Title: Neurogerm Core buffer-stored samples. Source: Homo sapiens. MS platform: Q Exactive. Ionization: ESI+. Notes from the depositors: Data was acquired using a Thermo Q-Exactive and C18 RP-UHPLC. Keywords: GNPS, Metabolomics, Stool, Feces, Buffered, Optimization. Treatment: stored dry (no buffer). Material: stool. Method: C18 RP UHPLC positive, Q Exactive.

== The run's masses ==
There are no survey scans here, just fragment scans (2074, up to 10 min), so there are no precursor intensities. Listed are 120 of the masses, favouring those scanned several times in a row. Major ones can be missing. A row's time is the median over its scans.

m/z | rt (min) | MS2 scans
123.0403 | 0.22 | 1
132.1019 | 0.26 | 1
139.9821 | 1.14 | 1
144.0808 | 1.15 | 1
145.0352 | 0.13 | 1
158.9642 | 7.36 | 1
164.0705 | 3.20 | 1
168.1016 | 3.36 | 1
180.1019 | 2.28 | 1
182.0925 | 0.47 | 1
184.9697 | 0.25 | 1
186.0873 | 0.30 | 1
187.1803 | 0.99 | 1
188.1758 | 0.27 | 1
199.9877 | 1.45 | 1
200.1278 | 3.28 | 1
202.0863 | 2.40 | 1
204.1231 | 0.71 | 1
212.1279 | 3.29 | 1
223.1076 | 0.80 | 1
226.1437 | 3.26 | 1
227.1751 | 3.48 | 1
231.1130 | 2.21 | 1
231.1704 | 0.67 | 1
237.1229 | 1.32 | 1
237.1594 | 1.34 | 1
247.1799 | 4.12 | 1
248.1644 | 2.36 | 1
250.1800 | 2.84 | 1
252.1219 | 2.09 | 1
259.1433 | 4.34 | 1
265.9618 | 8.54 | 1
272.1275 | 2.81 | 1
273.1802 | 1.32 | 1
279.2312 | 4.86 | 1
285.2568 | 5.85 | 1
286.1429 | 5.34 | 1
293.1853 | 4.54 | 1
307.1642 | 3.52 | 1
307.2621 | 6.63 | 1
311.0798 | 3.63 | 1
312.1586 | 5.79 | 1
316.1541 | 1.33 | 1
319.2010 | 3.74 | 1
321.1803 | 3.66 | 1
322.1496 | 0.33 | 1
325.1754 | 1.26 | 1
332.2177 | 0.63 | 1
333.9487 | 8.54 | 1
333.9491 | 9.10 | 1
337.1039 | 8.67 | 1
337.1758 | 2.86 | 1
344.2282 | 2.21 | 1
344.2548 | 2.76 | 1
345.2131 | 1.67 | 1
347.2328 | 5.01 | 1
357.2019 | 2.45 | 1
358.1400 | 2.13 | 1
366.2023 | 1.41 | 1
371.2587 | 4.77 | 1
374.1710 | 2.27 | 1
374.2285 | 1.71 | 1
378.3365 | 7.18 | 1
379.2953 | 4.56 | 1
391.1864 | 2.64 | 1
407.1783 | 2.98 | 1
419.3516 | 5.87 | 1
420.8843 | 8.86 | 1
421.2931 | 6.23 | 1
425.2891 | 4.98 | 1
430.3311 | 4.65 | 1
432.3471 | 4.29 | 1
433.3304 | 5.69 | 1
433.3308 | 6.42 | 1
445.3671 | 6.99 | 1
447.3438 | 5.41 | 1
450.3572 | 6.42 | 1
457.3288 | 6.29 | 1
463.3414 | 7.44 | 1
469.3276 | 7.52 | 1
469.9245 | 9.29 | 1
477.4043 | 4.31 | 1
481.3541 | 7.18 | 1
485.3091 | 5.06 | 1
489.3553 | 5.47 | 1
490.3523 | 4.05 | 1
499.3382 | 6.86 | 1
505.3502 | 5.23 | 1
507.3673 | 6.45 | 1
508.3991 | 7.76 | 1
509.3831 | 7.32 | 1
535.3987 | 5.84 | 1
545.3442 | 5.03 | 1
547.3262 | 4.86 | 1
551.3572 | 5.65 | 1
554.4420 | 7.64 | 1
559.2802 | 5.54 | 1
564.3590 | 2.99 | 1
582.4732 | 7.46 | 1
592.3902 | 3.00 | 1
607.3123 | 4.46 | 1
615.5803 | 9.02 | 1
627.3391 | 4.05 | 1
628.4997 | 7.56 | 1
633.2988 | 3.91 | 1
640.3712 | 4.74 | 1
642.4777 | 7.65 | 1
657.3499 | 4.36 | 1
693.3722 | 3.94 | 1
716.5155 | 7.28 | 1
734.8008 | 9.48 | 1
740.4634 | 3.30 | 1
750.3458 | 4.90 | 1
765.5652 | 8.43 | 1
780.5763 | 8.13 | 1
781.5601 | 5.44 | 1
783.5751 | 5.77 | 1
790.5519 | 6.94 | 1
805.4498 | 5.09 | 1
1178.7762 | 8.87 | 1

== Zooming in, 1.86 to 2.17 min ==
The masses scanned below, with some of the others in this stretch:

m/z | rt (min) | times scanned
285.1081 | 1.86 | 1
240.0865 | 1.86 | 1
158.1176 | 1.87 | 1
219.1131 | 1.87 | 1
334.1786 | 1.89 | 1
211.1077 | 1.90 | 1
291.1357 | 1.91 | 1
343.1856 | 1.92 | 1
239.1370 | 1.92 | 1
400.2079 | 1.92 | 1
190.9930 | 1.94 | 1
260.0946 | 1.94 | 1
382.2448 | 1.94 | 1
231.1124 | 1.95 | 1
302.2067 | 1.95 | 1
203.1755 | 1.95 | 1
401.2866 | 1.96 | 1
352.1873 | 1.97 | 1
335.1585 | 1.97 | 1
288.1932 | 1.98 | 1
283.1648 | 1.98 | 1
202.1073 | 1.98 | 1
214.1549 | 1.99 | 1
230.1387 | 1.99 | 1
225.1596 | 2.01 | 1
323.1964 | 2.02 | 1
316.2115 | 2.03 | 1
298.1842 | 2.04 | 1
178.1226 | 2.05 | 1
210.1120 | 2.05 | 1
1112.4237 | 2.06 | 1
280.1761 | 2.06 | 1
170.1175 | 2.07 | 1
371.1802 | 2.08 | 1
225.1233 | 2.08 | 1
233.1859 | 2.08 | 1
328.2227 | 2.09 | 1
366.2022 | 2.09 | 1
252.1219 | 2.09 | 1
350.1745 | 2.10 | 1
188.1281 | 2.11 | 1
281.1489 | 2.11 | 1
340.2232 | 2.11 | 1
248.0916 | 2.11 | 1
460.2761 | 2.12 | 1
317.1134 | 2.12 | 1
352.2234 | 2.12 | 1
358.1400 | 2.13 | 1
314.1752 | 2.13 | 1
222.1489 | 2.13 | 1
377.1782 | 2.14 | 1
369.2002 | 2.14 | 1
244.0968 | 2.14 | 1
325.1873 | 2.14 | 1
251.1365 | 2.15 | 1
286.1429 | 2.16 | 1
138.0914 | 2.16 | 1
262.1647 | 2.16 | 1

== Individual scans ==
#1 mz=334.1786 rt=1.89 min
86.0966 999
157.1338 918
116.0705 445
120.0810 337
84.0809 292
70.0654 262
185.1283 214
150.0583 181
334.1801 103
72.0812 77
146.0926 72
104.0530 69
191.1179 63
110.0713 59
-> [M+H]+ of C14H27N3O4S; a weak lead is Ala-Leu-Met, CSCCC(NC(=O)C(CC(C)C)NC(=O)C(C)N)C(=O)O or something close to it.
Fragment ions: m/z 70.0654 C4H8N+ | m/z 72.0812 C4H10N+ | m/z 84.0809 C5H10N+ | m/z 86.0966 C5H12N+ | m/z 104.0530 C4H10NS+ | m/z 110.0713 C5H8N3+ | m/z 116.0705 C5H10NO2+ | m/z 120.0810 C8H10N+ | m/z 146.0926 C5H12N3O2+ | m/z 150.0583 C5H12NO2S+ | m/z 157.1338 C8H17N2O+ | m/z 185.1283 C9H17N2O2+ | m/z 191.1179 C11H15N2O+ | m/z 334.1801 precursor
Ranked candidates for C14H27N3O4S [M+H]+: Ala-Leu-Met, CSCCC(NC(=O)C(CC(C)C)NC(=O)C(C)N)C(=O)O: 0.20 | Ala-Ile-Met, CCC(C)C(NC(=O)C(C)N)C(=O)NC(CCSC)C(=O)O: 0.12 | something else: 0.68

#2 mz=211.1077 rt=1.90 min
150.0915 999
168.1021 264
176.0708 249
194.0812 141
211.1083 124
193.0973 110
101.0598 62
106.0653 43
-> Composition C10H15N2O3+; not identified further. Possibly formed in the source.
Fragment ions: m/z 101.0598 C5H9O2+ | m/z 106.0653 C7H8N+ | m/z 150.0915 C9H12NO+ | m/z 168.1021 C9H14NO2+ | m/z 176.0708 C10H10NO2+ | m/z 193.0973 C10H13N2O2+ | m/z 194.0812 C10H12NO3+ | m/z 211.1083 precursor

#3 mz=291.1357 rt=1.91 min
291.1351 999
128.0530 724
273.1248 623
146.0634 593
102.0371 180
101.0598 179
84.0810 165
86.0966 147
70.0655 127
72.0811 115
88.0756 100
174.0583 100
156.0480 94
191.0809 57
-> Losses from the precursor: H2O to 273.1248. Fragments with one fitting formula: 101.0598 C5H9O2+, 88.0756 C4H10NO+, 86.0966 C5H12N+, 84.0810 C5H10N+, 72.0811 C4H10N+, 70.0655 C4H8N+. Possible markers: 86.0966 (leucine or isoleucine immonium), 84.0810 (lysine or pipecolate immonium), 70.0655 (proline immonium).

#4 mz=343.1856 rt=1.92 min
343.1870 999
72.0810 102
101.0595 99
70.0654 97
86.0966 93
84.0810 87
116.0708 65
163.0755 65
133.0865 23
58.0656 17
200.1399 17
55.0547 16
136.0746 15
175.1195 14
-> Ion formula probably C16H27N2O6+. This ion alone may not settle the call.
Fragment ions: m/z 55.0547 C4H7+ | m/z 58.0656 C3H8N+ | m/z 70.0654 C4H8N+ | m/z 72.0810 C4H10N+ | m/z 84.0810 C5H10N+ | m/z 86.0966 C5H12N+ | m/z 101.0595 C5H9O2+ | m/z 116.0708 C5H10NO2+ | m/z 133.0865 C6H13O3+ | m/z 163.0755 C10H11O2+ | m/z 343.1870 precursor

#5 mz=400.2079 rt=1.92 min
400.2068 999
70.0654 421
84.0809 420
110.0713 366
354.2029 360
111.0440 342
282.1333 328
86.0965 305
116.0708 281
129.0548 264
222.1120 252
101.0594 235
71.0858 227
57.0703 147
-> Ion formula probably C18H30N3O7+. This ion alone may not settle the call.
Fragment ions: m/z 57.0703 C4H9+ | m/z 70.0654 C4H8N+ | m/z 71.0858 C5H11+ | m/z 84.0809 C5H10N+ | m/z 86.0965 C5H12N+ | m/z 101.0594 C5H9O2+ | m/z 110.0713 C5H8N3+ | m/z 111.0440 C6H7O2+ | m/z 116.0708 C5H10NO2+ | m/z 129.0548 C6H9O3+ | m/z 222.1120 C12H16NO3+ | m/z 282.1333 C14H20NO5+ | m/z 354.2029 C17H28N3O5+ | m/z 400.2068 precursor

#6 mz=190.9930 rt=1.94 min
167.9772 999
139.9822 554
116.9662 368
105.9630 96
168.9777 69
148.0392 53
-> Likely inorganic or metal-containing ion.

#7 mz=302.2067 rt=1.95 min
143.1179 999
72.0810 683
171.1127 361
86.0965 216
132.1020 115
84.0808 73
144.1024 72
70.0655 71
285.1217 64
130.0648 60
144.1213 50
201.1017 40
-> Ion C14H28N3O4+, likely [M+H]+ of C14H27N3O4; structure open.
Fragment ions: m/z 70.0655 C4H8N+ | m/z 72.0810 C4H10N+ | m/z 84.0808 C5H10N+ | m/z 86.0965 C5H12N+ | m/z 130.0648 C9H8N+ | m/z 132.1020 C6H14NO2+ | m/z 143.1179 C7H15N2O+ | m/z 144.1024 C7H14NO2+ | m/z 171.1127 C8H15N2O2+
Ranked candidates for C14H27N3O4 [M+H]+: Ala-Val-Ile, CCC(C)C(NC(=O)C(NC(=O)C(C)N)C(C)C)C(=O)O: 0.18 | Ala-Val-Leu, CC(C)CC(NC(=O)C(NC(=O)C(C)N)C(C)C)C(=O)O: 0.12 | something else: 0.70

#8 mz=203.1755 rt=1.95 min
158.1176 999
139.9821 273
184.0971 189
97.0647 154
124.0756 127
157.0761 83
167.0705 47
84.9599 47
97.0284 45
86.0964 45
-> Composition C10H23N2O2+; not identified further.
Fragment ions: m/z 86.0964 C5H12N+ | m/z 97.0284 C5H5O2+ | m/z 97.0647 C6H9O+ | m/z 158.1176 C8H16NO2+

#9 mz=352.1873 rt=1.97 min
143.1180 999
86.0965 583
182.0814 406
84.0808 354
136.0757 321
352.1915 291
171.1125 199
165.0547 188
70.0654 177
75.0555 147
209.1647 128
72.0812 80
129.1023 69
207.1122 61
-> Ion C17H26N3O5+, likely [M+H]+ of C17H25N3O5; structure open.
Fragment ions: m/z 70.0654 C4H8N+ | m/z 72.0812 C4H10N+ | m/z 75.0555 C2H7N2O+ | m/z 84.0808 C5H10N+ | m/z 86.0965 C5H12N+ | m/z 129.1023 C6H13N2O+ | m/z 136.0757 C8H10NO+ | m/z 143.1180 C7H15N2O+ | m/z 165.0547 C9H9O3+ | m/z 171.1125 C8H15N2O2+ | m/z 182.0814 C9H12NO3+ | m/z 207.1122 C11H15N2O2+ | m/z 209.1647 C12H21N2O+
Ranked candidates for C17H25N3O5 [M+H]+: Gly-Leu-Tyr, CC(C)CC(NC(=O)CN)C(=O)NC(Cc1ccc(O)cc1)C(=O)O: 0.20 | Gly-Ile-Tyr, CCC(C)C(NC(=O)CN)C(=O)NC(Cc1ccc(O)cc1)C(=O)O: 0.12 | something else: 0.68

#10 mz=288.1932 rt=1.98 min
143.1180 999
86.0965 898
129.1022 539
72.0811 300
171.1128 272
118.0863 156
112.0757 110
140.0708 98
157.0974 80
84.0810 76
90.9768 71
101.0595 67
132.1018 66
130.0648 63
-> Ion C13H26N3O4+, likely [M+H]+ of C13H25N3O4; structure open.
Fragment ions: m/z 72.0811 C4H10N+ | m/z 84.0810 C5H10N+ | m/z 86.0965 C5H12N+ | m/z 101.0595 C5H9O2+ | m/z 112.0757 C6H10NO+ | m/z 118.0863 C5H12NO2+ | m/z 129.1022 C6H13N2O+ | m/z 130.0648 C9H8N+ | m/z 132.1018 C6H14NO2+ | m/z 140.0708 C7H10NO2+ | m/z 143.1180 C7H15N2O+ | m/z 157.0974 C7H13N2O2+ | m/z 171.1128 C8H15N2O2+
Ranked candidates for C13H25N3O4 [M+H]+: Gly-Ile-Val, CCC(C)C(NC(=O)CN)C(=O)NC(C(=O)O)C(C)C: 0.23 | Gly-Leu-Val, CC(C)CC(NC(=O)CN)C(=O)NC(C(=O)O)C(C)C: 0.07 | something else: 0.70

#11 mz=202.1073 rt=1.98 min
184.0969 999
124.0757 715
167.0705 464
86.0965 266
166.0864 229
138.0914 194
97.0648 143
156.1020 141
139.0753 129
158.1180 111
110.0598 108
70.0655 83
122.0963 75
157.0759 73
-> Composition C9H16NO4+; not identified further.
Fragment ions: m/z 70.0655 C4H8N+ | m/z 86.0965 C5H12N+ | m/z 97.0648 C6H9O+ | m/z 110.0598 C6H8NO+ | m/z 122.0963 C8H12N+ | m/z 124.0757 C7H10NO+ | m/z 138.0914 C8H12NO+ | m/z 139.0753 C8H11O2+ | m/z 156.1020 C8H14NO2+ | m/z 158.1180 C8H16NO2+ | m/z 166.0864 C9H12NO2+ | m/z 167.0705 C9H11O3+ | m/z 184.0969 C9H14NO3+

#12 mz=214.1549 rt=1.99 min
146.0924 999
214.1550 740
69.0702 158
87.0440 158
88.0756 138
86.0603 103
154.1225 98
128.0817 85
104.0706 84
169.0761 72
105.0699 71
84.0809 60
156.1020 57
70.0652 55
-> Ion C10H20N3O2+, likely [M+H]+ of C10H19N3O2; structure open.
Fragment ions: m/z 69.0702 C5H9+ | m/z 70.0652 C4H8N+ | m/z 84.0809 C5H10N+ | m/z 86.0603 C4H8NO+ | m/z 87.0440 C4H7O2+ | m/z 88.0756 C4H10NO+ | m/z 104.0706 C4H10NO2+ | m/z 105.0699 C8H9+ | m/z 128.0817 C5H10N3O+ | m/z 146.0924 C5H12N3O2+ | m/z 154.1225 C9H16NO+ | m/z 156.1020 C8H14NO2+ | m/z 214.1550 precursor
Ranked candidates for C10H19N3O2 [M+H]+: N-(3-carboxypropyl)-N-(3-methyl-2-butenyl) guanidine, CC(C)=CCN(CCCC(=O)O)C(=N)N: 0.19 | CC(C)=CCNC(N)=NCCCC(=O)O: 0.09 | CC(C)=CCOC(=O)CCCN=C(N)N (in silico): 0.08 | something else: 0.64

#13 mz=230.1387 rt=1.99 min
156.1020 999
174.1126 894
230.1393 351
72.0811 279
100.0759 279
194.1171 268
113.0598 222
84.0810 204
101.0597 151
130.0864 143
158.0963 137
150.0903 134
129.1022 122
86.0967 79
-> Ion C11H20NO4+, likely [M+H]+ of C11H19NO4; structure open.
Fragment ions: m/z 72.0811 C4H10N+ | m/z 84.0810 C5H10N+ | m/z 86.0967 C5H12N+ | m/z 100.0759 C5H10NO+ | m/z 101.0597 C5H9O2+ | m/z 113.0598 C6H9O2+ | m/z 130.0864 C6H12NO2+ | m/z 156.1020 C8H14NO2+ | m/z 158.0963 C11H12N+ | m/z 174.1126 C8H16NO3+ | m/z 194.1171 C11H16NO2+ | m/z 230.1393 precursor

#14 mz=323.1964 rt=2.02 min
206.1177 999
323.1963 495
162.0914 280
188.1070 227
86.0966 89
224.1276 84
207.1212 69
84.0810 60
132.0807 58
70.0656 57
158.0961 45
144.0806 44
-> Ion C17H27N2O4+, likely [M+H]+ of C17H26N2O4; structure open.
Fragment ions: m/z 70.0656 C4H8N+ | m/z 84.0810 C5H10N+ | m/z 86.0966 C5H12N+ | m/z 132.0807 C9H10N+ | m/z 144.0806 C10H10N+ | m/z 158.0961 C11H12N+ | m/z 162.0914 C10H12NO+ | m/z 188.1070 C12H14NO+ | m/z 206.1177 C12H16NO2+ | m/z 224.1276 C12H18NO3+ | m/z 323.1963 precursor

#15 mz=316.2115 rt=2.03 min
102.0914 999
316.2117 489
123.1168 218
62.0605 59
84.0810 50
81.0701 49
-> Ion C16H30NO5+, likely [M+H]+ of C16H29NO5; structure open. Likely class: Fatty Acyls.
Fragment ions: m/z 62.0605 C2H8NO+ | m/z 81.0701 C6H9+ | m/z 84.0810 C5H10N+ | m/z 102.0914 C5H12NO+ | m/z 123.1168 C9H15+ | m/z 316.2117 precursor
Ranked candidates for C16H29NO5 [M+H]+: COC(=O)CCC(=O)OCCN1C(C)(C)CC(O)CC1(C)C: 0.11 | CC1(C)CC(OC(=O)CCCC(=O)O)CC(C)(C)N1CCO (in silico): 0.03 | COC(=O)CCC(=O)OC1CC(C)(C)N(CCO)C(C)(C)C1 (in silico): 0.03 | something else: 0.83

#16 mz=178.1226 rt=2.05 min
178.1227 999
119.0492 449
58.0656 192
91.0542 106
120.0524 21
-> Composition C11H16NO+; not identified further. Likely class: Benzene and substituted derivatives.
Fragment ions: m/z 58.0656 C3H8N+ | m/z 91.0542 C7H7+ | m/z 119.0492 C8H7O+ | m/z 178.1227 precursor
Ranked candidates for C11H16NO [M]+: (3-formylphenyl)methyl-trimethylazanium, C[N+](C)(C)Cc1cccc(C=O)c1: 0.18 | (2-formylphenyl)methyl-trimethylazanium, C[N+](C)(C)Cc1ccccc1C=O: 0.18 | trimethyl(phenacyl)azanium, C[N+](C)(C)CC(=O)c1ccccc1: 0.16 | (4-formylphenyl)methyl-trimethylazanium, C[N+](C)(C)Cc1ccc(C=O)cc1: 0.04 | something else: 0.44

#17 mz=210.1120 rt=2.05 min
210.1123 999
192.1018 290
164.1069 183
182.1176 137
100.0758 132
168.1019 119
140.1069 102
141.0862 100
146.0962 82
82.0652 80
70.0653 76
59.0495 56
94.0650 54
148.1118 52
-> Composition C11H16NO3+; not identified further.
Fragment ions: m/z 59.0495 C3H7O+ | m/z 70.0653 C4H8N+ | m/z 82.0652 C5H8N+ | m/z 94.0650 C6H8N+ | m/z 100.0758 C5H10NO+ | m/z 140.1069 C8H14NO+ | m/z 146.0962 C10H12N+ | m/z 148.1118 C10H14N+ | m/z 164.1069 C10H14NO+ | m/z 168.1019 C9H14NO2+ | m/z 182.1176 C10H16NO2+ | m/z 192.1018 C11H14NO2+ | m/z 210.1123 precursor

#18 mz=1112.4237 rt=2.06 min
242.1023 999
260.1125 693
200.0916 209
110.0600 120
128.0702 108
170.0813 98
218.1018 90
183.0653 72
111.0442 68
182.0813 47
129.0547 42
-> Fragments with one fitting formula: 170.0813 C8H12NO3+, 111.0442 C6H7O2+, 110.0600 C6H8NO+.

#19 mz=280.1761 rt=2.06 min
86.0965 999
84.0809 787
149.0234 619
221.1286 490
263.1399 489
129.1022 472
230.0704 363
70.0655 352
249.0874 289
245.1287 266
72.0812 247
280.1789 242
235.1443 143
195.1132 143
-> Fragments with one fitting formula: 129.1022 C6H13N2O+, 86.0965 C5H12N+, 84.0809 C5H10N+, 72.0812 C4H10N+, 70.0655 C4H8N+. Possible markers: 86.0965 (leucine or isoleucine immonium), 84.0809 (lysine or pipecolate immonium), 70.0655 (proline immonium).

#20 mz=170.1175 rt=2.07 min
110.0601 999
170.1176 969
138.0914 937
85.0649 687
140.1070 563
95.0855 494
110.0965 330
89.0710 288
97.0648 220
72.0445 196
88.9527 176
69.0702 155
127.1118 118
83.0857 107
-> Composition C9H16NO2+; not identified further.
Fragment ions: m/z 69.0702 C5H9+ | m/z 72.0445 C3H6NO+ | m/z 83.0857 C6H11+ | m/z 85.0649 C5H9O+ | m/z 95.0855 C7H11+ | m/z 97.0648 C6H9O+ | m/z 110.0601 C6H8NO+ | m/z 110.0965 C7H12N+ | m/z 127.1118 C8H15O+ | m/z 138.0914 C8H12NO+ | m/z 140.1070 C8H14NO+ | m/z 170.1176 precursor

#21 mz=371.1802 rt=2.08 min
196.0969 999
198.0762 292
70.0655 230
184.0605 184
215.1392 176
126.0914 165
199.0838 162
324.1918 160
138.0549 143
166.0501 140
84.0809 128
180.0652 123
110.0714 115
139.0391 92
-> Ranked ion formulas (unconfirmed): C17H27N2O7+, score 0.46. Fragments with one fitting formula: 139.0391 C7H7O3+, 126.0914 C7H12NO+, 84.0809 C5H10N+, 70.0655 C4H8N+. Possible markers: 70.0655 (proline immonium).

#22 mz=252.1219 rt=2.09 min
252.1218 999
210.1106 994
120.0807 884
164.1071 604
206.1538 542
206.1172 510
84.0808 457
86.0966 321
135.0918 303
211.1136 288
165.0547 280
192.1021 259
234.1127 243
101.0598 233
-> Ion C13H18NO4+, likely [M+H]+ of C13H17NO4; structure open. This scan alone may not settle the call.
Fragment ions: m/z 84.0808 C5H10N+ | m/z 86.0966 C5H12N+ | m/z 101.0598 C5H9O2+ | m/z 120.0807 C8H10N+ | m/z 164.1071 C10H14NO+ | m/z 165.0547 C9H9O3+ | m/z 192.1021 C11H14NO2+ | m/z 206.1172 C12H16NO2+ | m/z 234.1127 C13H16NO3+ | m/z 252.1218 precursor
Ranked candidates for C13H17NO4 [M+H]+: O=C(O)CCCNC(=O)CCc1ccc(O)cc1 (in silico): 0.15 | something else: 0.85

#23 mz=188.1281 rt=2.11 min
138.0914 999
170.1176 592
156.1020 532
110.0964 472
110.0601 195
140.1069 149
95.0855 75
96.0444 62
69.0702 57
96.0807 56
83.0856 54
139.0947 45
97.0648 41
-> Composition C9H18NO3+; not identified further.
Fragment ions: m/z 69.0702 C5H9+ | m/z 83.0856 C6H11+ | m/z 95.0855 C7H11+ | m/z 96.0444 C5H6NO+ | m/z 96.0807 C6H10N+ | m/z 97.0648 C6H9O+ | m/z 110.0601 C6H8NO+ | m/z 110.0964 C7H12N+ | m/z 138.0914 C8H12NO+ | m/z 140.1069 C8H14NO+ | m/z 156.1020 C8H14NO2+ | m/z 170.1176 C9H16NO2+

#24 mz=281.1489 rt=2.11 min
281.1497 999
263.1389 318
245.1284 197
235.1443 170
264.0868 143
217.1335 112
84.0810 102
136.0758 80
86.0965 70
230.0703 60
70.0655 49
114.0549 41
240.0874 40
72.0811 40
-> Ion C14H21N2O4+, likely [M+H]+ of C14H20N2O4; structure open.
Fragment ions: m/z 70.0655 C4H8N+ | m/z 72.0811 C4H10N+ | m/z 84.0810 C5H10N+ | m/z 86.0965 C5H12N+ | m/z 114.0549 C5H8NO2+ | m/z 136.0758 C8H10NO+ | m/z 217.1335 C13H17N2O+ | m/z 235.1443 C13H19N2O2+ | m/z 245.1284 C14H17N2O2+ | m/z 263.1389 C14H19N2O3+ | m/z 281.1497 precursor

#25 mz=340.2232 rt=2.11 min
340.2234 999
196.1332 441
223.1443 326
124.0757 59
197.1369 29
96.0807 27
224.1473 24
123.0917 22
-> Ion formula probably C17H30N3O4+.
Fragment ions: m/z 96.0807 C6H10N+ | m/z 123.0917 C7H11N2+ | m/z 124.0757 C7H10NO+ | m/z 196.1332 C11H18NO2+ | m/z 223.1443 C12H19N2O2+ | m/z 340.2234 precursor

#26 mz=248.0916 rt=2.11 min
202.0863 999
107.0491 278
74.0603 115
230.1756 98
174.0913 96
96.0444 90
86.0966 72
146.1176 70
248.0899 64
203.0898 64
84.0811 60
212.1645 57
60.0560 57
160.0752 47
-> Ion formula probably C13H14NO4+.
Fragment ions: m/z 74.0603 C3H8NO+ | m/z 84.0811 C5H10N+ | m/z 96.0444 C5H6NO+ | m/z 107.0491 C7H7O+ | m/z 160.0752 C10H10NO+ | m/z 174.0913 C11H12NO+ | m/z 202.0863 C12H12NO2+ | m/z 248.0899 precursor

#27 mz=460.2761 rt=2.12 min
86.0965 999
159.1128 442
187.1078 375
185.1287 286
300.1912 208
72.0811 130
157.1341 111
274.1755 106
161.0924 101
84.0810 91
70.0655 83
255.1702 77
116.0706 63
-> Ion C20H38N5O7+, likely [M+H]+ of C20H37N5O7; structure open. Likely class: Carboxylic acids and derivatives.
Fragment ions: m/z 70.0655 C4H8N+ | m/z 72.0811 C4H10N+ | m/z 84.0810 C5H10N+ | m/z 86.0965 C5H12N+ | m/z 116.0706 C5H10NO2+ | m/z 157.1341 C8H17N2O+ | m/z 159.1128 C7H15N2O2+ | m/z 161.0924 C6H13N2O3+ | m/z 185.1287 C9H17N2O2+ | m/z 187.1078 C8H15N2O3+ | m/z 255.1702 C13H23N2O3+ | m/z 274.1755 C12H24N3O4+ | m/z 300.1912 C14H26N3O4+
Ranked candidates for C20H37N5O7 [M+H]+: CCC(C)C(NC(=O)C(NC(=O)C(N)CO)C(C)C)C(=O)NC(C)C(=O)NC(C)C(=O)O (in silico): 0.11 | something else: 0.89

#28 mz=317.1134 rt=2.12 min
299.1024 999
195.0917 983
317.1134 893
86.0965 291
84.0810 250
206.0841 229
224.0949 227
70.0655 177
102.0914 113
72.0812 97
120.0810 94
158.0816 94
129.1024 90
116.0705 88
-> Ion C16H17N2O5+, likely [M+H]+ of C16H16N2O5; structure open.
Fragment ions: m/z 70.0655 C4H8N+ | m/z 72.0812 C4H10N+ | m/z 84.0810 C5H10N+ | m/z 116.0705 C5H10NO2+ | m/z 120.0810 C8H10N+ | m/z 158.0816 C7H12NO3+ | m/z 195.0917 C13H11N2+ | m/z 206.0841 C14H10N2+• | m/z 224.0949 C14H12N2O+• | m/z 299.1024 C16H15N2O4+ | m/z 317.1134 precursor
Ranked candidates for C16H16N2O5 [M+H]+: O=C(O)C(O)C(O)CC(O)c1nccc2c1[nH]c1ccccc12 (in silico): 0.15 | something else: 0.85

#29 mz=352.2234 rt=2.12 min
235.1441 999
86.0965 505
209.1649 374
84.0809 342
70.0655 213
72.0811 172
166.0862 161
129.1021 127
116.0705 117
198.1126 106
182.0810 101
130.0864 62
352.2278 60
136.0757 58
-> Ion formula probably C18H30N3O4+.
Fragment ions: m/z 70.0655 C4H8N+ | m/z 72.0811 C4H10N+ | m/z 84.0809 C5H10N+ | m/z 86.0965 C5H12N+ | m/z 116.0705 C5H10NO2+ | m/z 129.1021 C6H13N2O+ | m/z 130.0864 C6H12NO2+ | m/z 136.0757 C8H10NO+ | m/z 166.0862 C9H12NO2+ | m/z 182.0810 C9H12NO3+ | m/z 198.1126 C10H16NO3+ | m/z 209.1649 C12H21N2O+ | m/z 235.1441 C13H19N2O2+

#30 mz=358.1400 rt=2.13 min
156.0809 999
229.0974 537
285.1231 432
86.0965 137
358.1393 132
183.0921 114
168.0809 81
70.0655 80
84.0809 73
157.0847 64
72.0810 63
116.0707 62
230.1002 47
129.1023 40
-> Ion formula probably C18H20N3O5+.
Fragment ions: m/z 70.0655 C4H8N+ | m/z 72.0810 C4H10N+ | m/z 84.0809 C5H10N+ | m/z 86.0965 C5H12N+ | m/z 116.0707 C5H10NO2+ | m/z 129.1023 C6H13N2O+ | m/z 156.0809 C11H10N+ | m/z 168.0809 C12H10N+ | m/z 183.0921 C12H11N2+ | m/z 229.0974 C13H13N2O2+ | m/z 285.1231 C16H17N2O3+ | m/z 358.1393 precursor

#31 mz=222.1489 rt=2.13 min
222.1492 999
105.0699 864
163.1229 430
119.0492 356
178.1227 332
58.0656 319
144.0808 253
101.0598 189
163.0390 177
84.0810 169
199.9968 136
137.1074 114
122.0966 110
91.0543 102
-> Composition C13H20NO2+; not identified further.
Fragment ions: m/z 58.0656 C3H8N+ | m/z 84.0810 C5H10N+ | m/z 91.0543 C7H7+ | m/z 101.0598 C5H9O2+ | m/z 105.0699 C8H9+ | m/z 119.0492 C8H7O+ | m/z 122.0966 C8H12N+ | m/z 144.0808 C10H10N+ | m/z 178.1227 C11H16NO+ | m/z 222.1492 precursor

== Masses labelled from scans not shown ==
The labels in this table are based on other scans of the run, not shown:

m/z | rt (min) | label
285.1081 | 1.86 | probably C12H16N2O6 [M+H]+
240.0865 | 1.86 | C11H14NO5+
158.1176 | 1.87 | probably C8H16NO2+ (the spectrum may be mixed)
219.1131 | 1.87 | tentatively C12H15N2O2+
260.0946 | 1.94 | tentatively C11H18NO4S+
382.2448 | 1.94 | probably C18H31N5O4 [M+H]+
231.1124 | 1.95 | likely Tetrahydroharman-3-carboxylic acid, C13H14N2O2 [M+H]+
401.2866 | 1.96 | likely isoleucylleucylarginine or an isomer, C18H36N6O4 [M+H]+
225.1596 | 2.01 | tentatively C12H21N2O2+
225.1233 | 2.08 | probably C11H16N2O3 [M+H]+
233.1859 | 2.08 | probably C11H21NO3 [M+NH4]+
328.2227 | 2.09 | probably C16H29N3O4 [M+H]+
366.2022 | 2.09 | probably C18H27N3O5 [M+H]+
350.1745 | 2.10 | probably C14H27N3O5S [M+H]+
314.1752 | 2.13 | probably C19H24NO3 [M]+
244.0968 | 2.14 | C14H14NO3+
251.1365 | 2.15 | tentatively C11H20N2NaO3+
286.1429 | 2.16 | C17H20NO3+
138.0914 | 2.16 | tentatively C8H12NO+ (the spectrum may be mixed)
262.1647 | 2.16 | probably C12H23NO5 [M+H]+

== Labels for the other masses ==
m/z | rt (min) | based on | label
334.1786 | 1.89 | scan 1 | tentatively Ala-Leu-Met or an isomer, C14H27N3O4S [M+H]+
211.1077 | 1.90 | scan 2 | C10H15N2O3+
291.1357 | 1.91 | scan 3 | no label
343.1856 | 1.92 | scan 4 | tentatively C16H27N2O6+
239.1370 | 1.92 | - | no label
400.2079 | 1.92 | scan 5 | tentatively C18H30N3O7+
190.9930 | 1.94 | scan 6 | probably an inorganic or metal-containing ion
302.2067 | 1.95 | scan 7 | probably C14H27N3O4 [M+H]+
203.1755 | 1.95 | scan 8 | C10H23N2O2+
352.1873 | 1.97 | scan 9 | probably C17H25N3O5 [M+H]+
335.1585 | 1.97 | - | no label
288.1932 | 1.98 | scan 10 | probably C13H25N3O4 [M+H]+
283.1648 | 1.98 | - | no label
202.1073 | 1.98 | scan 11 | C9H16NO4+
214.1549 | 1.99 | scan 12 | probably C10H19N3O2 [M+H]+
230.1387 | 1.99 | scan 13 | probably C11H19NO4 [M+H]+
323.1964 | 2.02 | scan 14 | probably C17H26N2O4 [M+H]+
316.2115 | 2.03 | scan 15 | probably C16H29NO5 [M+H]+
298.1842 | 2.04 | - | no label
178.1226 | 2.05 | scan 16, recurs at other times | C11H16NO+ (perhaps background, or a peak's tail)
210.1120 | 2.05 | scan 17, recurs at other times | C11H16NO3+ (perhaps background, or a peak's tail)
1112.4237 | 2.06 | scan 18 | no label
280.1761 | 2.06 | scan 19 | no label
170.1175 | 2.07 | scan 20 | C9H16NO2+
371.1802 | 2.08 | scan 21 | no label
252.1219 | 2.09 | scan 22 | probably C13H17NO4 [M+H]+
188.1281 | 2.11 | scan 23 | C9H18NO3+
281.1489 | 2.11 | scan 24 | probably C14H20N2O4 [M+H]+
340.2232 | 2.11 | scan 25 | tentatively C17H30N3O4+
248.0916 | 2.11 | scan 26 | tentatively C13H14NO4+
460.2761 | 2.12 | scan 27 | probably C20H37N5O7 [M+H]+
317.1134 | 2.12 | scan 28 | probably C16H16N2O5 [M+H]+
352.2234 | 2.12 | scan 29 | tentatively C18H30N3O4+
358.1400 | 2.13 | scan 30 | tentatively C18H20N3O5+
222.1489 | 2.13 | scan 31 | C13H20NO2+
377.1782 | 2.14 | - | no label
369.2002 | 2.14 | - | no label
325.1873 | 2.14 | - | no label